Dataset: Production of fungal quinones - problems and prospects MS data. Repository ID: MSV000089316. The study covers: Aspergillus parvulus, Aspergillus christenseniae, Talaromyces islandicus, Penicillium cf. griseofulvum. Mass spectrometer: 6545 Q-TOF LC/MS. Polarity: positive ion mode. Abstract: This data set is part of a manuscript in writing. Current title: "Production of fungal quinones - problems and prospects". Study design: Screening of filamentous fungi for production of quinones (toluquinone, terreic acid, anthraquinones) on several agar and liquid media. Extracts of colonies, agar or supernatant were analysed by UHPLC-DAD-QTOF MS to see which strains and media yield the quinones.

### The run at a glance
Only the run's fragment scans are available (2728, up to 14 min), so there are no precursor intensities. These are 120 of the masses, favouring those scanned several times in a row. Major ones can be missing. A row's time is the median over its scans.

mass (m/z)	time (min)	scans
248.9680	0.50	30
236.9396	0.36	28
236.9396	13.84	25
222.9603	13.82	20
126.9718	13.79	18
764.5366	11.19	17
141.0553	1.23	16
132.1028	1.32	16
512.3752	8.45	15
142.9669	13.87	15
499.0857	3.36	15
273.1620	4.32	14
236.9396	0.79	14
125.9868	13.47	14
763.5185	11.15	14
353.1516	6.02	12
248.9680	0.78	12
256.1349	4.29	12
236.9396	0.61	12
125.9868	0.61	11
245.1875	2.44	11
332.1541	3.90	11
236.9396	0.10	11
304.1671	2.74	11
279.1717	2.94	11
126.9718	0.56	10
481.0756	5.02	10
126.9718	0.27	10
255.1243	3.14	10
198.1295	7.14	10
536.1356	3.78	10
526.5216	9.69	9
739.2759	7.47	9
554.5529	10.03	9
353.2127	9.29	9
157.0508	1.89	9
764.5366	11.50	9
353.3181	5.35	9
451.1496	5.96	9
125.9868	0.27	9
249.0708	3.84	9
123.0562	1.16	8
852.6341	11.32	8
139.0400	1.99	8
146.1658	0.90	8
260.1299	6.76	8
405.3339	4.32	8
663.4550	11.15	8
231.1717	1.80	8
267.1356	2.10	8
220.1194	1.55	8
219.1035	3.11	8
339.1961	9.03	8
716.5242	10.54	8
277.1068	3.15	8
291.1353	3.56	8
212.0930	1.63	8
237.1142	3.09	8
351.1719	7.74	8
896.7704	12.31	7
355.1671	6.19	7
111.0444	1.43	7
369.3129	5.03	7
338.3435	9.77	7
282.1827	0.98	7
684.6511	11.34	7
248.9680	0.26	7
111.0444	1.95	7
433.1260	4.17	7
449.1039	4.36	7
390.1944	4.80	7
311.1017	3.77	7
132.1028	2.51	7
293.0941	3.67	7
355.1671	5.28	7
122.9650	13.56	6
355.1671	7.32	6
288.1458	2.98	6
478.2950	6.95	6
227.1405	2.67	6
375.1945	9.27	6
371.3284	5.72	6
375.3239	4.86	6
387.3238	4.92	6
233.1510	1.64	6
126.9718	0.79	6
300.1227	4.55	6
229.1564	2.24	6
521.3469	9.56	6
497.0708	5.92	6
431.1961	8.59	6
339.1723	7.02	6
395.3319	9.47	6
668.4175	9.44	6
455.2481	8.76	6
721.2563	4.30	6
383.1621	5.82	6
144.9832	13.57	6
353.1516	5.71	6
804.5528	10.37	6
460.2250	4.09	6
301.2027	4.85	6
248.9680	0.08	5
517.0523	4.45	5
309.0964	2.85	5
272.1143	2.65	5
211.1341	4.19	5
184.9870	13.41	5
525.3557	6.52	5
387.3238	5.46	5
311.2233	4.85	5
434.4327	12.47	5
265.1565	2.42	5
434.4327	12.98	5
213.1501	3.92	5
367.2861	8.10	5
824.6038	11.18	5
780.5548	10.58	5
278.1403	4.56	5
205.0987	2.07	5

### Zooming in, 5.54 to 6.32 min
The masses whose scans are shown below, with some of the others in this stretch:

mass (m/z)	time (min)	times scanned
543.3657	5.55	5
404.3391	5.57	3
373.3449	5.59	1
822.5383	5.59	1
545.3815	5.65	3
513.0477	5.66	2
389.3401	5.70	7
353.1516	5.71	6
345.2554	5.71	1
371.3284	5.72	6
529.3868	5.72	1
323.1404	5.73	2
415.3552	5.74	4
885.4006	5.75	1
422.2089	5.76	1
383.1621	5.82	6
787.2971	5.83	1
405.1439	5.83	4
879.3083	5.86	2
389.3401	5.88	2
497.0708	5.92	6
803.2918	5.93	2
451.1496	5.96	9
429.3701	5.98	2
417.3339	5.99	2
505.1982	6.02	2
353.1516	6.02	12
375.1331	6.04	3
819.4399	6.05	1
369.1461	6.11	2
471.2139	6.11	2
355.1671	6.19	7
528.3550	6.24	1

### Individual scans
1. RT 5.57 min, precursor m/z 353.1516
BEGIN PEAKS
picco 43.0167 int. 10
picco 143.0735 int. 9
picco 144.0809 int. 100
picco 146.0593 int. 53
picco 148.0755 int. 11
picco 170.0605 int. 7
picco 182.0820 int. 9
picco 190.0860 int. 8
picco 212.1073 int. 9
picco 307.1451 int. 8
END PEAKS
C20H21N2O4+; most likely C20H20N2O4 as [M+H]+. No structure assigned. (p = 0.92).
Peaks:
  212.1073: C14H14NO+
  190.0860: C11H12NO2+
  170.0605: C11H8NO+
  148.0755: C9H10NO+
  146.0593: C9H8NO+
  144.0809: C10H10N+

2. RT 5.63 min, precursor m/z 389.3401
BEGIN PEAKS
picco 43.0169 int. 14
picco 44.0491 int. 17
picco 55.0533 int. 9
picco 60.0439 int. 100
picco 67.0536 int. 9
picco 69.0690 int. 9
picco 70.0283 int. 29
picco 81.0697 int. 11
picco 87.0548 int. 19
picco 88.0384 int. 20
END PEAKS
C21H45N2O4+; most likely C21H44N2O4 as [M+H]+. No structure assigned. (p = 0.92).
Peaks:
  88.0384: C3H6NO2+
  87.0548: C3H7N2O+
  81.0697: C6H9+
  70.0283: C3H4NO+
  69.0690: C5H9+
  67.0536: C5H7+
  60.0439: C2H6NO+
  55.0533: C4H7+
  44.0491: C2H6N+
  43.0169: C2H3O+

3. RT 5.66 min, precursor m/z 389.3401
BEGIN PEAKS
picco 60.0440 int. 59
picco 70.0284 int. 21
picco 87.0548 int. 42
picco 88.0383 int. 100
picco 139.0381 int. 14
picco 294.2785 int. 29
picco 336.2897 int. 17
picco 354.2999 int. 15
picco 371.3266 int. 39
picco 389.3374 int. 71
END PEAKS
C21H45N2O4+; most likely C21H44N2O4 as [M+H]+. No structure assigned. (p = 0.82).
Peaks:
  389.3374: C21H45N2O4+ precursor
  371.3266: C21H43N2O3+ loss of H2O
  354.2999: C21H40NO3+ loss of H2O + NH3
  336.2897: C21H38NO2+ loss of 2 H2O + NH3
  294.2785: C19H36NO+
  139.0381: C7H7O3+
  88.0383: C3H6NO2+
  87.0548: C3H7N2O+
  70.0284: C3H4NO+
  60.0440: C2H6NO+

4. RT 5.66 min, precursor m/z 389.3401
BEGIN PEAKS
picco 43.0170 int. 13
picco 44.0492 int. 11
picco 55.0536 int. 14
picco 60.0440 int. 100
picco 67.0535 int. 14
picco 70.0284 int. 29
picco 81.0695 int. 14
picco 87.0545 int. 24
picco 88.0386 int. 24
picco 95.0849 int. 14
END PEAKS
C21H45N2O4+; most likely C21H44N2O4 as [M+H]+. No structure assigned. (p = 0.92).
Peaks:
  95.0849: C7H11+
  88.0386: C3H6NO2+
  87.0545: C3H7N2O+
  81.0695: C6H9+
  70.0284: C3H4NO+
  67.0535: C5H7+
  60.0440: C2H6NO+
  55.0536: C4H7+
  44.0492: C2H6N+
  43.0170: C2H3O+

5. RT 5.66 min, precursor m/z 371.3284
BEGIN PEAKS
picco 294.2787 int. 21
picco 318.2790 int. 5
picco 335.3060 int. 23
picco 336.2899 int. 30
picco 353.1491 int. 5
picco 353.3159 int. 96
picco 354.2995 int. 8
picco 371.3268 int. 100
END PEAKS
Ion formula C21H43N2O3+; adduct and structure open. (p = 1.00).
Peaks:
  371.3268: C21H43N2O3+ precursor
  354.2995: C21H40NO3+ loss of NH3
  353.3159: C21H41N2O2+ loss of H2O
  336.2899: C21H38NO2+ loss of H2O + NH3
  335.3060: C21H39N2O+ loss of 2 H2O
  318.2790: C21H36NO+ loss of 2 H2O + NH3
  294.2787: C19H36NO+ loss of C2H7NO2

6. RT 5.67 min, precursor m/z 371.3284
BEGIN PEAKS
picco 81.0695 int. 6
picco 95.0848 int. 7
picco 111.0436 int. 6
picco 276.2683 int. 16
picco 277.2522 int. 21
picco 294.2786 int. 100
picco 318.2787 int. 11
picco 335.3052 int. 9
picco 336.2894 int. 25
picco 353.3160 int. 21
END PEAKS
Ion formula C21H43N2O3+; adduct and structure open. (p = 0.99).
Peaks:
  353.3160: C21H41N2O2+ loss of H2O
  336.2894: C21H38NO2+ loss of H2O + NH3
  335.3052: C21H39N2O+ loss of 2 H2O
  318.2787: C21H36NO+ loss of 2 H2O + NH3
  294.2786: C19H36NO+ loss of C2H7NO2
  277.2522: C19H33O+
  276.2683: C19H34N+
  111.0436: C6H7O2+
  95.0848: C7H11+
  81.0695: C6H9+

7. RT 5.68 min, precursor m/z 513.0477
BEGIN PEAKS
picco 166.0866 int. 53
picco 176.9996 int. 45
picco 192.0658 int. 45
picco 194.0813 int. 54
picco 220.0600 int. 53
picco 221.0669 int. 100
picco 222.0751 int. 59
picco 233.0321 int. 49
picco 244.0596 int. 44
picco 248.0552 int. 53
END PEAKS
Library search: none. No formula scored well. By mass alone: 166.0866 C9H12NO2+.

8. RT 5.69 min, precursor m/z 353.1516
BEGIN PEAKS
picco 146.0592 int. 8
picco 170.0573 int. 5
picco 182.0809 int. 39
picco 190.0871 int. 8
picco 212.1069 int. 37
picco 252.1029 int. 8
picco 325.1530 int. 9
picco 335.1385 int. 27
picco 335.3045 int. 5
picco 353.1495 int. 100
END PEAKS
C20H21N2O4+; most likely C20H20N2O4 as [M+H]+. No structure assigned. (p = 0.90).
Structure candidates for C20H20N2O4 [M+H]+, most likely first:
  CC(=O)C1=C(O)C2C3C4C(=O)Nc5cccc(c54)CC3C(C)(C)N2C1=O (in silico) 0.13
  something else 0.87
Peaks:
  353.1495: C20H21N2O4+ precursor
  335.1385: C20H19N2O3+ loss of H2O
  325.1530: C19H21N2O3+ loss of CO
  212.1069: C14H14NO+
  182.0809: C9H12NO3+
  170.0573: C8H10O4+•
  146.0592: C9H8NO+

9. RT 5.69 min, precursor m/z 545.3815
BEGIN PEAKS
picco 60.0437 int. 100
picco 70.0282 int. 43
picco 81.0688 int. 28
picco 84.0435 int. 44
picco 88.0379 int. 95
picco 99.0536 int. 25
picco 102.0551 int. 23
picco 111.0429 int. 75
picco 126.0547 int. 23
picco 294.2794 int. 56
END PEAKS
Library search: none. No formula scored well. By mass alone: 126.0547 C6H8NO2+, 102.0551 C4H8NO2+, 84.0435 C4H6NO+, 81.0688 C6H9+, 70.0282 C3H4NO+, 60.0437 C2H6NO+. Possible markers: 84.0435 (glutamate or glutamine fragment).

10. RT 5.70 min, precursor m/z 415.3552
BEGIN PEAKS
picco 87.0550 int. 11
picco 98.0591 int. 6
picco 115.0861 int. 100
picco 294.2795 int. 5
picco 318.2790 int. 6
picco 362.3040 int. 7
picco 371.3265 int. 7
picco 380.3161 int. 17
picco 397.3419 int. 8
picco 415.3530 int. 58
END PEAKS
C23H47N2O4+; most likely C23H46N2O4 as [M+H]+. No structure assigned. (p = 0.97). Class: Fatty Acyls.
Peaks:
  415.3530: C23H47N2O4+ precursor
  397.3419: C23H45N2O3+ loss of H2O
  380.3161: C23H42NO3+ loss of H2O + NH3
  371.3265: C21H43N2O3+ loss of C2H4O
  362.3040: C23H40NO2+ loss of 2 H2O + NH3
  318.2790: C21H36NO+
  294.2795: C19H36NO+
  115.0861: C5H11N2O+
  98.0591: C5H8NO+
  87.0550: C3H7N2O+

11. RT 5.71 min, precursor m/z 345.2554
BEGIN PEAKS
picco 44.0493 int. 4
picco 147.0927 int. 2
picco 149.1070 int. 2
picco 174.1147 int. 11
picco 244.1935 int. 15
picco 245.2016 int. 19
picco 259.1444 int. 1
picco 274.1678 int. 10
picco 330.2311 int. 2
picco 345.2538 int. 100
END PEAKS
C21H33N2O2+; most likely C21H32N2O2 as [M+H]+. No structure assigned. (p = 0.74).
Peaks:
  345.2538: C21H33N2O2+ precursor
  330.2311: C20H30N2O2+•
  274.1678: C16H22N2O2+•
  259.1444: C15H19N2O2+ loss of C6H14
  245.2016: C16H25N2+
  244.1935: C16H24N2+•
  174.1147: C11H14N2+•
  149.1070: C9H13N2+
  44.0493: C2H6N+

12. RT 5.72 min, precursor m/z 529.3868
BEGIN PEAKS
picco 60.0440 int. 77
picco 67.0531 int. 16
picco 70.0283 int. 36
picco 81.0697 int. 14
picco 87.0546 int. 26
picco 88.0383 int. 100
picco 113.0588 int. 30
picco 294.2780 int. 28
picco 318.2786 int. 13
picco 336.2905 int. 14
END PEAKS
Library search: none. Tentative formulas, best first: C28H53N2O7+ 0.19. By mass alone: 88.0383 C3H6NO2+, 87.0546 C3H7N2O+, 81.0697 C6H9+, 70.0283 C3H4NO+, 60.0440 C2H6NO+.

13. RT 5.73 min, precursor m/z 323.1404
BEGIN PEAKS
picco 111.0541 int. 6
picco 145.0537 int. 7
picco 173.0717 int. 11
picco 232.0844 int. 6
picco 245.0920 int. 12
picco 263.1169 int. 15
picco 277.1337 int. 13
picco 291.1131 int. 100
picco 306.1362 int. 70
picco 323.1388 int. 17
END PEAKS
C19H19N2O3+; most likely C19H18N2O3 as [M+H]+. No structure assigned. (p = 0.91).
Structure candidates for C19H18N2O3 [M+H]+, most likely first:
  Emeheterone, COc1c(Cc2ccccc2)nc(O)c(Cc2ccccc2)[n+]1[O-] 0.35
  3,6-dibenzyl-1-hydroxy-5-methoxypyrazin-2-one, COc1nc(Cc2ccccc2)c(=O)n(O)c1Cc1ccccc1 0.19
  something else 0.46
Peaks:
  323.1388: C19H19N2O3+ precursor
  306.1362: C19H18N2O2+•
  291.1131: C18H15N2O2+ loss of CH4O
  277.1337: C18H17N2O+ loss of CH2O2
  263.1169: C17H15N2O+ loss of C2H4O2
  245.0920: C13H13N2O3+ loss of C6H6
  111.0541: C5H7N2O+

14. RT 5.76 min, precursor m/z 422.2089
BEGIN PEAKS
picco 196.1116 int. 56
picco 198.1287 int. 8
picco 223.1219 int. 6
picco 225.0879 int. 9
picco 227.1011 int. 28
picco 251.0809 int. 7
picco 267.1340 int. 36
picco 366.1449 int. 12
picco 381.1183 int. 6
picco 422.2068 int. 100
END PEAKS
C24H28N3O4+; most likely C24H27N3O4 as [M+H]+. No structure assigned. This scan alone may not settle the call. (p = 0.73).
Peaks:
  422.2068: C24H28N3O4+ precursor
  366.1449: C20H20N3O4+ loss of C4H8
  267.1340: C13H19N2O4+
  251.0809: C15H11N2O2+
  227.1011: C10H15N2O4+
  225.0879: C13H11N3O+•
  223.1219: C15H15N2+
  196.1116: C14H14N+

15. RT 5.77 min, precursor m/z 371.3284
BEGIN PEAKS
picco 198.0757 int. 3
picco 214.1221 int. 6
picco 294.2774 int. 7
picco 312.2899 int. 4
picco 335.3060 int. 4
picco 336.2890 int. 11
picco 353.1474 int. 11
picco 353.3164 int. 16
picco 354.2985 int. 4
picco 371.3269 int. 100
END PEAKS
Ion formula C21H43N2O3+; adduct and structure open. (p = 0.97).
Peaks:
  371.3269: C21H43N2O3+ precursor
  354.2985: C21H40NO3+ loss of NH3
  353.3164: C21H41N2O2+ loss of H2O
  336.2890: C21H38NO2+ loss of H2O + NH3
  335.3060: C21H39N2O+ loss of 2 H2O
  312.2899: C19H38NO2+ loss of C2H5NO
  294.2774: C19H36NO+ loss of C2H7NO2

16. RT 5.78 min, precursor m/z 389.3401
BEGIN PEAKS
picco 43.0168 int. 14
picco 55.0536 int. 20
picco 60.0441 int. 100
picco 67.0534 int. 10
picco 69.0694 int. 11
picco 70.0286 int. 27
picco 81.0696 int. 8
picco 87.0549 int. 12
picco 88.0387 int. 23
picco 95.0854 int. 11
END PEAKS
C21H45N2O4+; most likely C21H44N2O4 as [M+H]+. No structure assigned. (p = 0.92).
Peaks:
  95.0854: C7H11+
  88.0387: C3H6NO2+
  87.0549: C3H7N2O+
  81.0696: C6H9+
  70.0286: C3H4NO+
  69.0694: C5H9+
  67.0534: C5H7+
  60.0441: C2H6NO+
  55.0536: C4H7+
  43.0168: C2H3O+

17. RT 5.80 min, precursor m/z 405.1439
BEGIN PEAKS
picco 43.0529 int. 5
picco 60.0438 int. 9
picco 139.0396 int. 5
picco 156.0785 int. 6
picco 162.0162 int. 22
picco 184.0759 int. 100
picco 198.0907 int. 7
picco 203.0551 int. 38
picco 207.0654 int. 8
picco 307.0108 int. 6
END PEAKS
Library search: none. Tentative formulas, best first: C21H22N2NaO5+ 0.44. By mass alone: 60.0438 C2H6NO+.

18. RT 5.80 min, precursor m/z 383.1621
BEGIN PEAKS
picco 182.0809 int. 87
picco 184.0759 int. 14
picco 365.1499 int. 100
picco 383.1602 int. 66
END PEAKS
C21H23N2O5+; most likely C21H22N2O5 as [M+H]+. No structure assigned. (p = 0.86).
Structure candidates for C21H22N2O5 [M+H]+, most likely first:
  3-hydroxysperadine A, CC(O)=C1C(=O)C2C3C(Cc4cccc5c4C3(O)C(=O)N5C)C(C)(C)N2C1=O 0.50
  something else 0.50
Peaks:
  383.1602: C21H23N2O5+ precursor
  365.1499: C21H21N2O4+ loss of H2O
  184.0759: C12H10NO+
  182.0809: C9H12NO3+

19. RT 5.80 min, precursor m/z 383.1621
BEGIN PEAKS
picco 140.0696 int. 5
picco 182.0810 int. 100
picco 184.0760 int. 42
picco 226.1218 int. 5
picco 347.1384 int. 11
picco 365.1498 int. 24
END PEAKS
Formula C21H22N2O5 ([M+H]+), rings plus double bonds: 12. No structure assigned.
Peaks:
  365.1498: C21H21N2O4+ loss of H2O
  347.1384: C21H19N2O3+ loss of 2 H2O
  226.1218: C15H16NO+
  184.0760: C12H10NO+
  182.0810: C9H12NO3+
  140.0696: C7H10NO2+

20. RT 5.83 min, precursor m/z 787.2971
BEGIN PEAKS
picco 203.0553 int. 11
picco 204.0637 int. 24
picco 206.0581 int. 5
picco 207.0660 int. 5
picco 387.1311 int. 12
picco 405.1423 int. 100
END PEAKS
Appears at about the same time as scan 18, and together they fit one molecule, C21H22N2O5, as [M+H]+ there and [2M+Na]+ here. That would make the ion C42H44N4NaO10+.
Peaks:
  207.0660: C12H7N4+

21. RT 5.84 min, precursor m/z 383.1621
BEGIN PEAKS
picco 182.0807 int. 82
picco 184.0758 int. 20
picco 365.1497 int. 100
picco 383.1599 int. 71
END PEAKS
C21H23N2O5+; most likely C21H22N2O5 as [M+H]+. No structure assigned. (p = 0.86).
Structure candidates for C21H22N2O5 [M+H]+, most likely first:
  3-hydroxysperadine A, CC(O)=C1C(=O)C2C3C(Cc4cccc5c4C3(O)C(=O)N5C)C(C)(C)N2C1=O 0.50
  something else 0.50
Peaks:
  383.1599: C21H23N2O5+ precursor
  365.1497: C21H21N2O4+ loss of H2O
  184.0758: C12H10NO+
  182.0807: C9H12NO3+

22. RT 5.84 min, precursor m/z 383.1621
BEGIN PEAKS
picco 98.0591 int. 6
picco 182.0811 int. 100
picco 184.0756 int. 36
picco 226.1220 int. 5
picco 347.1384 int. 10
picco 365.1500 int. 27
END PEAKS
Formula C21H22N2O5 ([M+H]+), rings plus double bonds: 12. No structure assigned.
Peaks:
  365.1500: C21H21N2O4+ loss of H2O
  347.1384: C21H19N2O3+ loss of 2 H2O
  226.1220: C15H16NO+
  184.0756: C12H10NO+
  182.0811: C9H12NO3+
  98.0591: C5H8NO+

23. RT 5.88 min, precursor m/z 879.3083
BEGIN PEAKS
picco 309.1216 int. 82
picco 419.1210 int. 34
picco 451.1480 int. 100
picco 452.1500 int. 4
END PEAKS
Best ion formula, uncertain: C44H48N4NaO14+. (p = 0.50)

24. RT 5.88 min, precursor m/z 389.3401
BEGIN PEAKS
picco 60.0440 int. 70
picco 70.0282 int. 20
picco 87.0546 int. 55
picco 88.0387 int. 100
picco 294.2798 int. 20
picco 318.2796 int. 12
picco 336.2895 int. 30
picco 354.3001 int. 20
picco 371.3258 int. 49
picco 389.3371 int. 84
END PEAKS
C21H45N2O4+; most likely C21H44N2O4 as [M+H]+. No structure assigned. (p = 0.82).
Peaks:
  389.3371: C21H45N2O4+ precursor
  371.3258: C21H43N2O3+ loss of H2O
  354.3001: C21H40NO3+ loss of H2O + NH3
  336.2895: C21H38NO2+ loss of 2 H2O + NH3
  318.2796: C21H36NO+
  294.2798: C19H36NO+
  88.0387: C3H6NO2+
  87.0546: C3H7N2O+
  70.0282: C3H4NO+
  60.0440: C2H6NO+

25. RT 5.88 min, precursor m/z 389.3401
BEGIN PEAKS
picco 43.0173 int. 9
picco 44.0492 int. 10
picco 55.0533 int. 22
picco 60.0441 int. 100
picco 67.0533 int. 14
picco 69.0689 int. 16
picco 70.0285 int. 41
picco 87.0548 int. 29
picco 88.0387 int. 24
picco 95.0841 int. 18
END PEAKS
C21H45N2O4+; most likely C21H44N2O4 as [M+H]+. No structure assigned. (p = 0.91).
Peaks:
  88.0387: C3H6NO2+
  87.0548: C3H7N2O+
  70.0285: C3H4NO+
  69.0689: C5H9+
  67.0533: C5H7+
  60.0441: C2H6NO+
  55.0533: C4H7+
  44.0492: C2H6N+
  43.0173: C2H3O+

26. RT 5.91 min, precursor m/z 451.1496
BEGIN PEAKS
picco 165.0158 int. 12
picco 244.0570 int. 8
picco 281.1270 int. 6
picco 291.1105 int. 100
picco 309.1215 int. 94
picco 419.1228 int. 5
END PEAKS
C22H24N2NaO7+; most likely C22H24N2O7 as [M+Na]+. No structure assigned. (p = 0.78).
Peaks:
  281.1270: C17H17N2O2+
  244.0570: C11H11NNaO4+
  165.0158: C6H6NaO4+

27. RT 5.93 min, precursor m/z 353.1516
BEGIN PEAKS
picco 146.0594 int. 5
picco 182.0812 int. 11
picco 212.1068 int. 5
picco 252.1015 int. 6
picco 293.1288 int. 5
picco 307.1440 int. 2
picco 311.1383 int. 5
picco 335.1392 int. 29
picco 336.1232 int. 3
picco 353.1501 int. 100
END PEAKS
C20H21N2O4+; most likely C20H20N2O4 as [M+H]+. No structure assigned. (p = 0.99).
Structure candidates for C20H20N2O4 [M+H]+, most likely first:
  CC(=O)C1=C(O)C2C3C4C(=O)Nc5cccc(c54)CC3C(C)(C)N2C1=O (in silico) 0.12
  something else 0.88
Peaks:
  353.1501: C20H21N2O4+ precursor
  336.1232: C20H18NO4+ loss of NH3
  335.1392: C20H19N2O3+ loss of H2O
  311.1383: C18H19N2O3+ loss of C2H2O
  307.1440: C19H19N2O2+ loss of CH2O2
  293.1288: C18H17N2O2+ loss of C2H4O2
  252.1015: C16H14NO2+
  212.1068: C14H14NO+
  182.0812: C9H12NO3+
  146.0594: C9H8NO+

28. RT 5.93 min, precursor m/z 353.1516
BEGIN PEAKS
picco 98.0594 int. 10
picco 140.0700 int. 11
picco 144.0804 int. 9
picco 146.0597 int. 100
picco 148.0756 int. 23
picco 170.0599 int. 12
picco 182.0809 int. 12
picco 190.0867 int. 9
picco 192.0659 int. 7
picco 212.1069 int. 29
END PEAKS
C20H21N2O4+; most likely C20H20N2O4 as [M+H]+. No structure assigned. (p = 0.95).
Peaks:
  212.1069: C14H14NO+
  192.0659: C10H10NO3+
  190.0867: C11H12NO2+
  182.0809: C9H12NO3+
  170.0599: C11H8NO+
  148.0756: C9H10NO+
  146.0597: C9H8NO+
  144.0804: C10H10N+
  140.0700: C7H10NO2+
  98.0594: C5H8NO+

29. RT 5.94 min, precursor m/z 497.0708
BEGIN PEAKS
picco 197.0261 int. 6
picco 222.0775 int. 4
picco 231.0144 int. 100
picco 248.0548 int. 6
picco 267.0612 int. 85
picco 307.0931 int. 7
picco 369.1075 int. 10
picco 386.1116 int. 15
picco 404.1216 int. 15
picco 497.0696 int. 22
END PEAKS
Best ion formula, uncertain: C20H21N2O9S2+. (p = 0.86).
Peaks:
  497.0696: C20H21N2O9S2+ precursor
  404.1216: C19H20N2O8+•
  386.1116: C19H18N2O7+•
  369.1075: C19H17N2O6+
  231.0144: C9H11O3S2+
  197.0261: C9H9O3S+

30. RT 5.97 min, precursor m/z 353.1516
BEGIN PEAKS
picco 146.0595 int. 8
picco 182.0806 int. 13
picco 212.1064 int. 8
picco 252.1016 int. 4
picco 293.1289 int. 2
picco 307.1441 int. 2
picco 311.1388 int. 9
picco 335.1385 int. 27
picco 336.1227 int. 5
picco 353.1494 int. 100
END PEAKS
C20H21N2O4+; most likely C20H20N2O4 as [M+H]+. No structure assigned. (p = 0.92).
Structure candidates for C20H20N2O4 [M+H]+, most likely first:
  CC(=O)C1=C(O)C2C3C4C(=O)Nc5cccc(c54)CC3C(C)(C)N2C1=O (in silico) 0.13
  something else 0.87
Peaks:
  353.1494: C20H21N2O4+ precursor
  336.1227: C20H18NO4+ loss of NH3
  335.1385: C20H19N2O3+ loss of H2O
  311.1388: C18H19N2O3+ loss of C2H2O
  307.1441: C19H19N2O2+ loss of CH2O2
  293.1289: C18H17N2O2+ loss of C2H4O2
  252.1016: C16H14NO2+
  212.1064: C14H14NO+
  182.0806: C9H12NO3+
  146.0595: C9H8NO+

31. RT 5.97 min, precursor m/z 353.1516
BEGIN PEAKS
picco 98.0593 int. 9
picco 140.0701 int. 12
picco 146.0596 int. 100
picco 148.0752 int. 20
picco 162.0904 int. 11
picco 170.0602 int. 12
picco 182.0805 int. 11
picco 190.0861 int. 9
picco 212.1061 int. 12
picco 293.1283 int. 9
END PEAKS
C20H21N2O4+; most likely C20H20N2O4 as [M+H]+. No structure assigned. (p = 0.95).
Peaks:
  293.1283: C18H17N2O2+ loss of C2H4O2
  212.1061: C14H14NO+
  190.0861: C11H12NO2+
  182.0805: C9H12NO3+
  170.0602: C11H8NO+
  162.0904: C10H12NO+
  148.0752: C9H10NO+
  146.0596: C9H8NO+
  140.0701: C7H10NO2+
  98.0593: C5H8NO+

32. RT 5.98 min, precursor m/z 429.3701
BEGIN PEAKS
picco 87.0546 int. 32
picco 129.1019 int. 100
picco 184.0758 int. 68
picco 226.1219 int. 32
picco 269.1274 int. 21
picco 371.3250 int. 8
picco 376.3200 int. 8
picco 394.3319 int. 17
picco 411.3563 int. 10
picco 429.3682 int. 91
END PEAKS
Formula only (level 4): C24H48N2O4, [M+H]+.
Peaks:
  429.3682: C24H49N2O4+ precursor
  411.3563: C24H47N2O3+ loss of H2O
  394.3319: C24H44NO3+ loss of H2O + NH3
  376.3200: C24H42NO2+ loss of 2 H2O + NH3
  371.3250: C21H43N2O3+ loss of C3H6O
  129.1019: C6H13N2O+
  87.0546: C3H7N2O+

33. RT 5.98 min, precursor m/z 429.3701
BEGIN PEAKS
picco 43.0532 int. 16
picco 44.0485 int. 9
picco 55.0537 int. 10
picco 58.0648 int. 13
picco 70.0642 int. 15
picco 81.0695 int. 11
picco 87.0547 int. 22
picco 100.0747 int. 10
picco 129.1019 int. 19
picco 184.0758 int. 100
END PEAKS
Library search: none. Tentative formulas, best first: C24H49N2O4+ 0.58. Under C24H49N2O4+: fragment formulas: 129.1019 C6H13N2O+, 100.0747 C5H10NO+, 87.0547 C3H7N2O+, 81.0695 C6H9+, 70.0642 C4H8N+, 58.0648 C3H8N+, 55.0537 C4H7+, 44.0485 C2H6N+, 43.0532 C3H7+.

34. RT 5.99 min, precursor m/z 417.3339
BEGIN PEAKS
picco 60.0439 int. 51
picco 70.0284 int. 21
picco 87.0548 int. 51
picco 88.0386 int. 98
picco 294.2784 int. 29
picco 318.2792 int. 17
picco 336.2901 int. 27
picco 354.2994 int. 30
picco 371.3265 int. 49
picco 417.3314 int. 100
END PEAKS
C22H45N2O5+; most likely C22H44N2O5 as [M+H]+. No structure assigned. (p = 0.94).
Peaks:
  417.3314: C22H45N2O5+ precursor
  371.3265: C21H43N2O3+ loss of CH2O2
  354.2994: C21H40NO3+ loss of CH5NO2
  336.2901: C21H38NO2+
  318.2792: C21H36NO+
  294.2784: C19H36NO+
  88.0386: C3H6NO2+
  87.0548: C3H7N2O+
  70.0284: C3H4NO+
  60.0439: C2H6NO+

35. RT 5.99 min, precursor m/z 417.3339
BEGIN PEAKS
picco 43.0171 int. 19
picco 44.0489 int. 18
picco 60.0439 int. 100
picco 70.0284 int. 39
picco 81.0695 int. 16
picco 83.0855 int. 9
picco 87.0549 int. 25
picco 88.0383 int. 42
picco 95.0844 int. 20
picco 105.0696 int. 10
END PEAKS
C22H45N2O5+; most likely C22H44N2O5 as [M+H]+. No structure assigned. (p = 0.97).
Structure candidates for C22H44N2O5 [M+H]+, most likely first:
  CCCCCCCCCCCCCCCC(O)C(CO)NC(=O)C(N)CC(=O)O (in silico) 0.12
  something else 0.88
Peaks:
  105.0696: C8H9+
  95.0844: C7H11+
  88.0383: C3H6NO2+
  87.0549: C3H7N2O+
  83.0855: C6H11+
  81.0695: C6H9+
  70.0284: C3H4NO+
  60.0439: C2H6NO+
  44.0489: C2H6N+
  43.0171: C2H3O+

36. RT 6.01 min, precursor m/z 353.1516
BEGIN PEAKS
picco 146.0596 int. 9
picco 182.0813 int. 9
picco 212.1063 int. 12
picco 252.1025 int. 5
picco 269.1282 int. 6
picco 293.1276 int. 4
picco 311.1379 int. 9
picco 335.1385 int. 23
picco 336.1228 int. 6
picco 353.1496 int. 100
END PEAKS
C20H21N2O4+; most likely C20H20N2O4 as [M+H]+. No structure assigned. (p = 0.97).
Structure candidates for C20H20N2O4 [M+H]+, most likely first:
  CC(=O)C1=C(O)C2C3C4C(=O)Nc5cccc(c54)CC3C(C)(C)N2C1=O (in silico) 0.12
  something else 0.88
Peaks:
  353.1496: C20H21N2O4+ precursor
  336.1228: C20H18NO4+ loss of NH3
  335.1385: C20H19N2O3+ loss of H2O
  311.1379: C18H19N2O3+ loss of C2H2O
  293.1276: C18H17N2O2+ loss of C2H4O2
  269.1282: C16H17N2O2+ loss of C4H4O2
  252.1025: C16H14NO2+
  212.1063: C14H14NO+
  182.0813: C9H12NO3+
  146.0596: C9H8NO+

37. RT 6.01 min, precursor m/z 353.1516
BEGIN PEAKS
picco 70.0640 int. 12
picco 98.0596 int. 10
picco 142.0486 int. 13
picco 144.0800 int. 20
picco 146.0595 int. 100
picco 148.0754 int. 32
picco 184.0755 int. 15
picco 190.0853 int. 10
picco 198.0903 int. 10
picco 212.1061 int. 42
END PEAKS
C20H21N2O4+; most likely C20H20N2O4 as [M+H]+. No structure assigned. (p = 0.93).
Peaks:
  212.1061: C14H14NO+
  198.0903: C13H12NO+
  190.0853: C11H12NO2+
  184.0755: C12H10NO+
  148.0754: C9H10NO+
  146.0595: C9H8NO+
  144.0800: C10H10N+
  142.0486: C6H8NO3+
  98.0596: C5H8NO+
  70.0640: C4H8N+

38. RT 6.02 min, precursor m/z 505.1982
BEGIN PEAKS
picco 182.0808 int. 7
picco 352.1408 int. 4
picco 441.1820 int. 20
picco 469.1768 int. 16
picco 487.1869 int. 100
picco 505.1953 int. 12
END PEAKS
C28H29N2O7+; most likely C28H28N2O7 as [M+H]+. No structure assigned. (p = 0.76).
Peaks:
  505.1953: C28H29N2O7+ precursor
  487.1869: C28H27N2O6+ loss of H2O
  469.1768: C28H25N2O5+ loss of 2 H2O
  441.1820: C27H25N2O4+ loss of CH2O2 + H2O
  182.0808: C9H12NO3+

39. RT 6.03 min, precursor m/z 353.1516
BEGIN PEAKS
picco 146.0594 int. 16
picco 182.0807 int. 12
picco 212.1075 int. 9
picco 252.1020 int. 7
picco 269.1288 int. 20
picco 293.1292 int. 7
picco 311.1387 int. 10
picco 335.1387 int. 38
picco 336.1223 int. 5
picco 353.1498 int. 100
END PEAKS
C20H21N2O4+; most likely C20H20N2O4 as [M+H]+. No structure assigned. (p = 0.97).
Structure candidates for C20H20N2O4 [M+H]+, most likely first:
  CC(=O)C1=C(O)C2C3C4C(=O)Nc5cccc(c54)CC3C(C)(C)N2C1=O (in silico) 0.12
  something else 0.88
Peaks:
  353.1498: C20H21N2O4+ precursor
  336.1223: C20H18NO4+ loss of NH3
  335.1387: C20H19N2O3+ loss of H2O
  311.1387: C18H19N2O3+ loss of C2H2O
  293.1292: C18H17N2O2+ loss of C2H4O2
  269.1288: C16H17N2O2+ loss of C4H4O2
  252.1020: C16H14NO2+
  212.1075: C14H14NO+
  182.0807: C9H12NO3+
  146.0594: C9H8NO+

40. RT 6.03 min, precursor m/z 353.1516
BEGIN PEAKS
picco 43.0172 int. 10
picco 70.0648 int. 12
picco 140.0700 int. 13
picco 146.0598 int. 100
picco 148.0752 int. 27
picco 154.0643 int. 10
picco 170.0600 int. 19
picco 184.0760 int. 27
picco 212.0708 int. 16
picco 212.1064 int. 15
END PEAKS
C20H21N2O4+; most likely C20H20N2O4 as [M+H]+. No structure assigned. (p = 0.92).
Peaks:
  212.1064: C14H14NO+
  212.0708: C13H10NO2+
  184.0760: C12H10NO+
  170.0600: C11H8NO+
  154.0643: C11H8N+
  148.0752: C9H10NO+
  146.0598: C9H8NO+
  140.0700: C7H10NO2+
  70.0648: C4H8N+
  43.0172: C2H3O+

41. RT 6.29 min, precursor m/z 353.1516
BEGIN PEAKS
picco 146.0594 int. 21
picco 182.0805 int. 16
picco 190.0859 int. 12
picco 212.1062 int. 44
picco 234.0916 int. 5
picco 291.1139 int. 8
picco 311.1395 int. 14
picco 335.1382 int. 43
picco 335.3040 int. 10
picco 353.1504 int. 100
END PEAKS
C20H21N2O4+; most likely C20H20N2O4 as [M+H]+. No structure assigned. (p = 0.88).
Structure candidates for C20H20N2O4 [M+H]+, most likely first:
  CC(=O)C1=C(O)C2C3C4C(=O)Nc5cccc(c54)CC3C(C)(C)N2C1=O (in silico) 0.13
  something else 0.87
Peaks:
  353.1504: C20H21N2O4+ precursor
  335.1382: C20H19N2O3+ loss of H2O
  311.1395: C18H19N2O3+ loss of C2H2O
  234.0916: C16H12NO+
  212.1062: C14H14NO+
  190.0859: C11H12NO2+
  182.0805: C9H12NO3+
  146.0594: C9H8NO+

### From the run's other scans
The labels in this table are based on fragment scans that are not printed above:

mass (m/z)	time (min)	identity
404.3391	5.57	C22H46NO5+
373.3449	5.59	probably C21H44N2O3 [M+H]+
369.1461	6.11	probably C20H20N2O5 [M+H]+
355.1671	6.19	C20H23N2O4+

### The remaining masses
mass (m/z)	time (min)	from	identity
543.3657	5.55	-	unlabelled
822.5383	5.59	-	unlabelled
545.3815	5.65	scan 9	unlabelled
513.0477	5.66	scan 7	unlabelled
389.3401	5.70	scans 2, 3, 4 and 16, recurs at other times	probably C21H44N2O4 [M+H]+ (perhaps background, or a peak's tail)
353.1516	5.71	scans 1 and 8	probably C20H20N2O4 [M+H]+
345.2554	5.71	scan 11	probably C21H32N2O2 [M+H]+
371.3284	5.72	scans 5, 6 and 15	C21H43N2O3+
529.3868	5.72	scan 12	unlabelled
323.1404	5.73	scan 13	probably C19H18N2O3 [M+H]+
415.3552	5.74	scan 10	probably C23H46N2O4 [M+H]+
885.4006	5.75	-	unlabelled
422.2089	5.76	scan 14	probably C24H27N3O4 [M+H]+
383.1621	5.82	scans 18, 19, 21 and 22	probably C21H22N2O5 [M+H]+
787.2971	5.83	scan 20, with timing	probably [2M+Na]+ of the molecule that gives 383.1621 (C21H22N2O5)
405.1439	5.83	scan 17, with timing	probably [M+Na]+ of the molecule that gives 383.1621 (C21H22N2O5)
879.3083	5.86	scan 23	tentatively C44H48N4NaO14+
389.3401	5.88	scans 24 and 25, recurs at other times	probably C21H44N2O4 [M+H]+ (perhaps background, or a peak's tail)
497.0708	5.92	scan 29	tentatively C20H21N2O9S2+
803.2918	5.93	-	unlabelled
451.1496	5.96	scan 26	probably C22H24N2O7 [M+Na]+
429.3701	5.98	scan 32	probably C24H48N2O4 [M+H]+
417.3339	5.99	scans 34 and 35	probably C22H44N2O5 [M+H]+
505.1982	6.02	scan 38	probably C28H28N2O7 [M+H]+
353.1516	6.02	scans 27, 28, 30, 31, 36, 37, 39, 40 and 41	probably C20H20N2O4 [M+H]+
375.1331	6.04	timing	probably [M+Na]+ of the molecule that gives 353.1516 (C20H20N2O4)
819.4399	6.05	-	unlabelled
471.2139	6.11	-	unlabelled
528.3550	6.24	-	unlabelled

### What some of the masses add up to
- At 5.82 min, 3 masses probably come from one molecule, C21H22N2O5: 383.1621 [M+H]+, 405.1439 [M+Na]+ and 787.2971 [2M+Na]+.
- At 6.02 min, 2 masses probably come from one molecule, C20H20N2O4: 353.1516 [M+H]+ and 375.1331 [M+Na]+.